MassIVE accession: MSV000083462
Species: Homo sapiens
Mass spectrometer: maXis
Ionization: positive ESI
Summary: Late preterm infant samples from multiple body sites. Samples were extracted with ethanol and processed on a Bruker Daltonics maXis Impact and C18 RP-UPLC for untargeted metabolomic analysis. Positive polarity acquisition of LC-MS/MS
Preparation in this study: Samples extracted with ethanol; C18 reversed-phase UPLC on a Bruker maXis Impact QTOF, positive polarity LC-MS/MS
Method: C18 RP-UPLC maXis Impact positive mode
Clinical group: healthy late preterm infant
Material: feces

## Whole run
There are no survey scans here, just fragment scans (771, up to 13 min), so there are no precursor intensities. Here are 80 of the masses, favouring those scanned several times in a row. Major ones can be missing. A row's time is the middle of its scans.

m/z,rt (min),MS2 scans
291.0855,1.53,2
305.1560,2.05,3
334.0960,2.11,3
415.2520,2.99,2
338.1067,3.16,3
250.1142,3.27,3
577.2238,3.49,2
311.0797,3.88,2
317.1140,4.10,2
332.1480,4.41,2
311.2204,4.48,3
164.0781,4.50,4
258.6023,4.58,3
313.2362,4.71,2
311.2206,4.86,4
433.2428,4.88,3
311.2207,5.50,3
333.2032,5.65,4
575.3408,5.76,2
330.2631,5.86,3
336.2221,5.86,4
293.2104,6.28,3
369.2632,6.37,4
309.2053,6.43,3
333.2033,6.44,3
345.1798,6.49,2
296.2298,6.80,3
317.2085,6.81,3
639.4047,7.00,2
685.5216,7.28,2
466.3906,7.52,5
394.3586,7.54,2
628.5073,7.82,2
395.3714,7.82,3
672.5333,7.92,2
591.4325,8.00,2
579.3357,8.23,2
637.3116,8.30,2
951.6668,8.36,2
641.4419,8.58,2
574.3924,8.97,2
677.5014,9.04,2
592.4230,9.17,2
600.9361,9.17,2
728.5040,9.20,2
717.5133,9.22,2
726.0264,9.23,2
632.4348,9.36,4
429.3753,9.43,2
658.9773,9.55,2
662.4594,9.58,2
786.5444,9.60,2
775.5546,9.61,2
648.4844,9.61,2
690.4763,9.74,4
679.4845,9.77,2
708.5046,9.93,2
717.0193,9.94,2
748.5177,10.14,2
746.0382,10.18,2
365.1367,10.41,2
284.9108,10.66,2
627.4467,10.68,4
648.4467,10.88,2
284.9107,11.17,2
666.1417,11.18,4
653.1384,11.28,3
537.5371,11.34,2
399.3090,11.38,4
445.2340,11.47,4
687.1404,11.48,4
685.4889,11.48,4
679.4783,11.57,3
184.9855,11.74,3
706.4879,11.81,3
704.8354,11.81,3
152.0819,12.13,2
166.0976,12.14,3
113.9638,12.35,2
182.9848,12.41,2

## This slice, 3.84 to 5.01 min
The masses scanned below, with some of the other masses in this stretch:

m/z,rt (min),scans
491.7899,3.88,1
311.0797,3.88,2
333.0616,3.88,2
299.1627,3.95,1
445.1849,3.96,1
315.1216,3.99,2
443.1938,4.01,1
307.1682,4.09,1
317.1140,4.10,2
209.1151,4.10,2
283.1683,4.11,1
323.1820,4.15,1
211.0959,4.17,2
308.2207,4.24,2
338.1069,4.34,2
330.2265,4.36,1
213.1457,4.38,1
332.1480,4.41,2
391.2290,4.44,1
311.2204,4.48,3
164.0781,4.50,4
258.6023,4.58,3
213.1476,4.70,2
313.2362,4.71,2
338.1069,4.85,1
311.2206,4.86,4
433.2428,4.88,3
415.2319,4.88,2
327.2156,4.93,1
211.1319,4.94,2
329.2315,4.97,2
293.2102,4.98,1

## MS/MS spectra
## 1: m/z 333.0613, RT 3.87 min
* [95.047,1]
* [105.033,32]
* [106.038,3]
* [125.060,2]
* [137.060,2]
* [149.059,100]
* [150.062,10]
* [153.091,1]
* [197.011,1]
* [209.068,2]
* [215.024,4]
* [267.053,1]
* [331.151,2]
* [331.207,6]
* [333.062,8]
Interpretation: [M+Na]+ of C12H14N4O4S, probably Sulfadimethoxine, COc1cc(NS(=O)(=O)c2ccc(N)cc2)nc(OC)n1. Another ion of the same compound would help confirm this.
Peak assignments:
105.033 = C7H5O+
333.062 = C12H14N4NaO4S+ (precursor)

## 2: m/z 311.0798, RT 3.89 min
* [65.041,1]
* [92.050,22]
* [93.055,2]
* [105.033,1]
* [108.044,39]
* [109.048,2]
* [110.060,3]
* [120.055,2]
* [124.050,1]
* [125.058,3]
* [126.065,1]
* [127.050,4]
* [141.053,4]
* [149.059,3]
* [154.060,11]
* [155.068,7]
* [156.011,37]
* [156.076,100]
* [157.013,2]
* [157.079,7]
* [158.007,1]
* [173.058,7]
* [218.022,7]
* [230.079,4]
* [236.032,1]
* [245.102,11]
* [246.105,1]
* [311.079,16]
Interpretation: Comes out with scan 1, and the two masses fit one molecule, C12H14N4O4S, as [M+Na]+ there and [M+H]+ here. [M+H]+ of C12H14N4O4S, probably Sulfadimethoxine, COc1cc(NS(=O)(=O)c2ccc(N)cc2)nc(OC)n1. Class: Benzene and substituted derivatives.
Possible structures for C12H14N4O4S [M+H]+ (probability):
Sulfadimethoxine, COc1cc(NS(=O)(=O)c2ccc(N)cc2)nc(OC)n1 0.79
sulphamoprine, COc1cc(OC)nc(NS(=O)(=O)c2ccc(N)cc2)n1 0.09
Sulfadoxine, COc1ncnc(NS(=O)(=O)c2ccc(N)cc2)c1OC 0.05
other 0.07
Peak assignments:
92.050 = C6H6N+
108.044 = C6H6NO+
154.060 = C6H8N3O2+ loss of C6H7NO2S
156.011 = C6H6NO2S+ loss of C6H9N3O2
156.076 = C6H10N3O2+ loss of C6H5NO2S
218.022 = C6H8N3O4S+ loss of C6H7N
245.102 = C12H13N4O2+ loss of H2O2S
311.079 = C12H15N4O4S+ (precursor)

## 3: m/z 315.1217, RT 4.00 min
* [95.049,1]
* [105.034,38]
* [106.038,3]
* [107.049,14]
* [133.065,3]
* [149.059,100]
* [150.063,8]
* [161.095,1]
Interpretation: [M+H]+ of C18H18O5; best candidate, uncertain: Diethylene glycol dibenzoate, O=C(OCCOCCOC(=O)c1ccccc1)c1ccccc1.
Possible structures for C18H18O5 [M+H]+ (probability):
Diethylene glycol dibenzoate, O=C(OCCOCCOC(=O)c1ccccc1)c1ccccc1 0.56
other 0.44
Peak assignments:
105.034 = C7H5O+
107.049 = C7H7O+
149.059 = C9H9O2+ loss of C9H10O3

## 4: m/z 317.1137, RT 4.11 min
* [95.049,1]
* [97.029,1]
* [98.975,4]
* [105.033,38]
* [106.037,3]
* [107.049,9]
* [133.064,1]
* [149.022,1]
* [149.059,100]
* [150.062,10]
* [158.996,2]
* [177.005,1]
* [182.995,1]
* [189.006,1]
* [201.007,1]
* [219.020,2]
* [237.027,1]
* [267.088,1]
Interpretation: C15H22ClO5+; most likely C15H21ClO5 as [M+H]+. No structure assigned.
Possible structures for C15H21ClO5 [M+H]+ (probability):
2-[2-[2-(2-chloroethoxy)ethoxy]ethoxy]ethyl benzoate, O=C(OCCOCCOCCOCCCl)c1ccccc1 (in silico) 0.13
other 0.87
Peak assignments:
105.033 = C7H5O+
107.049 = C7H7O+
149.059 = C9H9O2+ loss of C6H13ClO3

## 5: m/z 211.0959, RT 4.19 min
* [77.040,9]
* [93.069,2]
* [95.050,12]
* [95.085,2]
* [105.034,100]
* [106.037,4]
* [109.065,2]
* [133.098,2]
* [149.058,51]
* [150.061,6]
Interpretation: [M+H]+ of C11H14O4, probably 2-(2-Hydroxyethoxy)ethyl benzoate, O=C(OCCOCCO)c1ccccc1.
Possible structures for C11H14O4 [M+H]+ (probability):
2-(2-Hydroxyethoxy)ethyl benzoate, O=C(OCCOCCO)c1ccccc1 0.75
other 0.25
Peak assignments:
77.040 = C6H5+ phenyl
95.050 = C6H7O+ loss of C5H8O3
105.034 = C7H5O+ benzoyl

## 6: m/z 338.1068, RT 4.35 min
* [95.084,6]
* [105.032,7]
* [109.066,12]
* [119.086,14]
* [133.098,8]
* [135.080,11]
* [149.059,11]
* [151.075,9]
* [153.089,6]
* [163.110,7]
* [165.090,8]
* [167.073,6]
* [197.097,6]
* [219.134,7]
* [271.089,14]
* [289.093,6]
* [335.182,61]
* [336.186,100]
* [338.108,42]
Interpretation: Best ion formula, uncertain: C18H18NaO5+. The selected precursor is its M+1 isotope peak.

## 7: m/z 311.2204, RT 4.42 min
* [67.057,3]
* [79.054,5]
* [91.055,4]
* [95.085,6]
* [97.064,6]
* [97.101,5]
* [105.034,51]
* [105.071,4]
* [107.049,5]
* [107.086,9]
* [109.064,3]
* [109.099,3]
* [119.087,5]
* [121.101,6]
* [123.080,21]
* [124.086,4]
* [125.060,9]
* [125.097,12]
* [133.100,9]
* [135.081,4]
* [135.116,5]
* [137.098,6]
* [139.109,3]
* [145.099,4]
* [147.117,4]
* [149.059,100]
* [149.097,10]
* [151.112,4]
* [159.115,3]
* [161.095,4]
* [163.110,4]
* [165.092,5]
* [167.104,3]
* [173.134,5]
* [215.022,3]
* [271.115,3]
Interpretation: Composition C18H31O4+; not identified further. This scan alone may not settle the call.
Peak assignments:
79.054 = C6H7+
95.085 = C7H11+
97.064 = C6H9O+
97.101 = C7H13+
105.034 = C7H5O+
107.049 = C7H7O+
107.086 = C8H11+
121.101 = C9H13+ loss of C9H18O4
123.080 = C8H11O+ loss of C10H20O3
125.060 = C7H9O2+ loss of C11H22O2
125.097 = C8H13O+ loss of C10H18O3
135.081 = C9H11O+ loss of C9H20O3
135.116 = C10H15+ loss of C8H16O4
149.059 = C9H9O2+
149.097 = C10H13O+ loss of C8H18O3
151.112 = C10H15O+ loss of C8H16O3
161.095 = C11H13O+
163.110 = C11H15O+ loss of C7H16O3

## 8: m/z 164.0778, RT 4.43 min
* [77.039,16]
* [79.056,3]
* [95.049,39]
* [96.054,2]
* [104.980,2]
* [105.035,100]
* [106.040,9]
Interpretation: Best ion formula, uncertain: C10H11O2+. The selected precursor is its M+1 isotope peak.

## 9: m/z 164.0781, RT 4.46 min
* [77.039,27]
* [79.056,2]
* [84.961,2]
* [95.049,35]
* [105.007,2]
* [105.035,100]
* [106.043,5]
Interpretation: Composition C10H11O2+; not identified further. The selected precursor is its M+1 isotope peak.

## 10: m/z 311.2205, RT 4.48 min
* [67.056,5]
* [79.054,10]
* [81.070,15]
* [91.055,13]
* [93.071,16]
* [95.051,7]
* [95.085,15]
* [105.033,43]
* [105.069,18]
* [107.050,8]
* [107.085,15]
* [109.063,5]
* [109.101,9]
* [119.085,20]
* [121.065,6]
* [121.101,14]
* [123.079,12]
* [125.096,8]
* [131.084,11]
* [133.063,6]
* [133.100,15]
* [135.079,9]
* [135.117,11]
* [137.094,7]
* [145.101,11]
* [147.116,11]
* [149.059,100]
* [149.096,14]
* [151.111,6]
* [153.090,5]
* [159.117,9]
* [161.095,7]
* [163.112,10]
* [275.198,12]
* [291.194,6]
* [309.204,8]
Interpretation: C18H31O4+; most likely C18H30O4 as [M+H]+. No structure assigned.
Peak assignments:
79.054 = C6H7+
81.070 = C6H9+
91.055 = C7H7+
93.071 = C7H9+
95.085 = C7H11+
105.033 = C7H5O+
105.069 = C8H9+
107.050 = C7H7O+
107.085 = C8H11+
109.101 = C8H13+
119.085 = C9H11+ loss of C9H20O4
121.065 = C8H9O+ loss of C10H22O3
121.101 = C9H13+ loss of C9H18O4
123.079 = C8H11O+ loss of C10H20O3
125.096 = C8H13O+ loss of C10H18O3
135.117 = C10H15+ loss of C8H16O4
145.101 = C11H13+
147.116 = C11H15+ loss of C7H16O4
149.059 = C9H9O2+
149.096 = C10H13O+ loss of C8H18O3
151.111 = C10H15O+ loss of C8H16O3
153.090 = C9H13O2+ loss of C9H18O2
159.117 = C12H15+
161.095 = C11H13O+
163.112 = C11H15O+ loss of C7H16O3

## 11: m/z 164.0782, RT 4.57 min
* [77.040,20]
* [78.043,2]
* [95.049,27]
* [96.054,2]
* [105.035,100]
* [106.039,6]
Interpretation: Composition C10H11O2+; not identified further. The selected precursor is its M+1 isotope peak.

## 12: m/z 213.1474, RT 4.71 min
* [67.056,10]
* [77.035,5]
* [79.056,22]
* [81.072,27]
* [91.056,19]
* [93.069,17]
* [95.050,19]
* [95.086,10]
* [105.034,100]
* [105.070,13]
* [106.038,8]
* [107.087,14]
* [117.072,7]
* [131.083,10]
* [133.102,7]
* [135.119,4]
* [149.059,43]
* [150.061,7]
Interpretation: Best ion formula, uncertain: C12H21O3+. Another ion of the same compound would help confirm this.
Peak assignments:
93.069 = C7H9+ loss of C5H12O3
95.050 = C6H7O+ loss of C6H14O2
95.086 = C7H11+ loss of C5H10O3
105.034 = C7H5O+
105.070 = C8H9+
133.102 = C10H13+

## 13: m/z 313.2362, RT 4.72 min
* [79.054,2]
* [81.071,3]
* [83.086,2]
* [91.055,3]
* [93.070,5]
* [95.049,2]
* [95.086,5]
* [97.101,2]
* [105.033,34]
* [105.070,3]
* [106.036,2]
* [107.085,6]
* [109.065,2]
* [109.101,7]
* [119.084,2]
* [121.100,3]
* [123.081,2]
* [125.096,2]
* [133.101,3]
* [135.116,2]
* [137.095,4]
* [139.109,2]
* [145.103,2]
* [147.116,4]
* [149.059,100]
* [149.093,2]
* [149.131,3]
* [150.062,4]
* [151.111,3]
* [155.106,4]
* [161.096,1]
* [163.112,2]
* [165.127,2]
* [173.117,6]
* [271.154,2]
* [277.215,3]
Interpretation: C18H33O4+; most likely C18H32O4 as [M+H]+. No structure assigned. This scan alone may not settle the call.
Peak assignments:
93.070 = C7H9+
95.086 = C7H11+
105.033 = C7H5O+
107.085 = C8H11+
109.101 = C8H13+
137.095 = C9H13O+ loss of C9H20O3
149.059 = C9H9O2+
155.106 = C9H15O2+ loss of C9H18O2
173.117 = C9H17O3+ loss of C9H16O

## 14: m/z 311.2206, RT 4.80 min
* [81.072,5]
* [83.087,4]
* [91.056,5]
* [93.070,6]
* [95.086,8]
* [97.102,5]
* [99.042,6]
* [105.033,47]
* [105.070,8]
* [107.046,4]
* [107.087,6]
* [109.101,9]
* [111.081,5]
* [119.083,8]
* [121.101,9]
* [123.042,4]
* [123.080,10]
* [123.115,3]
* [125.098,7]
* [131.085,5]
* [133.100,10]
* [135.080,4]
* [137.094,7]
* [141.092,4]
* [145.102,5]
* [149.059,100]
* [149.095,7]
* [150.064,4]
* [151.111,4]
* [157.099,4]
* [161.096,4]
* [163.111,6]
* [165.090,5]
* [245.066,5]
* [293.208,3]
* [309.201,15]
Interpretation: Best ion formula, uncertain: C18H31O4+.
Peak assignments:
93.070 = C7H9+
95.086 = C7H11+
97.102 = C7H13+
105.033 = C7H5O+
105.070 = C8H9+
109.101 = C8H13+
111.081 = C7H11O+
121.101 = C9H13+ loss of C9H18O4
123.080 = C8H11O+ loss of C10H20O3
131.085 = C10H11+
133.100 = C10H13+ loss of C8H18O4
145.102 = C11H13+
149.059 = C9H9O2+
149.095 = C10H13O+ loss of C8H18O3
163.111 = C11H15O+ loss of C7H16O3
165.090 = C10H13O2+ loss of C8H18O2

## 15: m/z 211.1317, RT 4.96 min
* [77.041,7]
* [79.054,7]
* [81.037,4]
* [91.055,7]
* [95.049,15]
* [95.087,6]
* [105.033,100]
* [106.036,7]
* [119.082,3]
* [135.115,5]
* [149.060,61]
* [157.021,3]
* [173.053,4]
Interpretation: C12H19O3+; most likely C12H18O3 as [M+H]+. No structure assigned.
Peak assignments:
79.054 = C6H7+ loss of C6H12O3
91.055 = C7H7+ loss of C5H12O3
95.049 = C6H7O+ loss of C6H12O2
105.033 = C7H5O+
149.060 = C9H9O2+

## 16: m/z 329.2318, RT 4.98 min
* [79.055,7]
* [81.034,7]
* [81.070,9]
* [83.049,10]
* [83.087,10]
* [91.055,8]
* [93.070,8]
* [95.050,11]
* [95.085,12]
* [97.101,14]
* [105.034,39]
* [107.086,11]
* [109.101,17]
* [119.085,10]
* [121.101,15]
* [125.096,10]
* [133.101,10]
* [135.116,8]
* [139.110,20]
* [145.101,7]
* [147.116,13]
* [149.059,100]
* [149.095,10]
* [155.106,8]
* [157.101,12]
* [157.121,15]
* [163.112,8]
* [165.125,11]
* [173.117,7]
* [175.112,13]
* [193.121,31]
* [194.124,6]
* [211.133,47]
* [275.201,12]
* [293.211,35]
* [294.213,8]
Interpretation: A weak lead: FA 18:2;O3, C18H32O5, [M+H]+.
Peak assignments:
79.055 = C6H7+
81.034 = C5H5O+
81.070 = C6H9+
83.049 = C5H7O+
83.087 = C6H11+
91.055 = C7H7+
93.070 = C7H9+
95.050 = C6H7O+
95.085 = C7H11+
97.101 = C7H13+
105.034 = C7H5O+
107.086 = C8H11+
109.101 = C8H13+
119.085 = C9H11+
121.101 = C9H13+
125.096 = C8H13O+
133.101 = C10H13+
145.101 = C11H13+
147.116 = C11H15+
149.059 = C9H9O2+
149.095 = C10H13O+
155.106 = C9H15O2+ loss of C9H18O3
157.101 = C12H13+
157.121 = C9H17O2+ loss of C9H16O3
163.112 = C11H15O+
173.117 = C9H17O3+ loss of C9H16O2
175.112 = C12H15O+
211.133 = C12H19O3+ loss of C6H14O2
275.201 = C18H27O2+ loss of 3 H2O
293.211 = C18H29O3+ loss of 2 H2O

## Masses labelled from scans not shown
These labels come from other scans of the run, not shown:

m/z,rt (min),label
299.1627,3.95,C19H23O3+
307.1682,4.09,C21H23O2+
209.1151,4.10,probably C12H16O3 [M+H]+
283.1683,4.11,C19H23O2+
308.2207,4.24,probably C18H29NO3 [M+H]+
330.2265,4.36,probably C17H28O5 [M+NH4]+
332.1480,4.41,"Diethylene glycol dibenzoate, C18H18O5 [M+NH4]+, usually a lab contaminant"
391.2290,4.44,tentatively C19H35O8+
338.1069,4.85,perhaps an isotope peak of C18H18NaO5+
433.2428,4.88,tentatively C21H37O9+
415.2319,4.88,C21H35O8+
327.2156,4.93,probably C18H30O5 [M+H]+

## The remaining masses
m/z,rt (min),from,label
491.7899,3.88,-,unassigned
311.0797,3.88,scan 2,"likely Sulfadimethoxine, C12H14N4O4S [M+H]+, often an added standard"
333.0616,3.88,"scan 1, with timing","probably [M+Na]+ of the molecule that gives 311.0797 (likely Sulfadimethoxine), often an added standard"
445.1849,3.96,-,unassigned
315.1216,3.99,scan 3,"tentatively Diethylene glycol dibenzoate, C18H18O5 [M+H]+, usually a lab contaminant"
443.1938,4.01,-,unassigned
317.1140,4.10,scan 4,probably C15H21ClO5 [M+H]+
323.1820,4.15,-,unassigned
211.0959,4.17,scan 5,"likely 2-(2-Hydroxyethoxy)ethyl benzoate, C11H14O4 [M+H]+, usually a lab contaminant"
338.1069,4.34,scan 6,perhaps an isotope peak of C18H18NaO5+
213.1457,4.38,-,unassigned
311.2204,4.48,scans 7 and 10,probably C18H30O4 [M+H]+
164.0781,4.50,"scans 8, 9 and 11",perhaps an isotope peak of C10H11O2+
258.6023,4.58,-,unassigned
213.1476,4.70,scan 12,tentatively C12H21O3+
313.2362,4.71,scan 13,probably C18H32O4 [M+H]+
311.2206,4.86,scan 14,tentatively C18H31O4+
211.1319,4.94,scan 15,probably C12H18O3 [M+H]+
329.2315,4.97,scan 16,"tentatively FA 18:2;O3, C18H32O5 [M+H]+"
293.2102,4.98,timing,probably [M+H-2H2O]+ of the molecule that gives 329.2315 (tentatively FA 18:2;O3)

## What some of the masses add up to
- At 3.88 min, 2 masses probably come from one molecule, likely Sulfadimethoxine (C12H14N4O4S), often an added standard: 311.0797 [M+H]+ and 333.0616 [M+Na]+.
- At 4.97 min, 2 masses probably come from one molecule, tentatively FA 18:2;O3 (C18H32O5): 329.2315 [M+H]+ and 293.2102 [M+H-2H2O]+.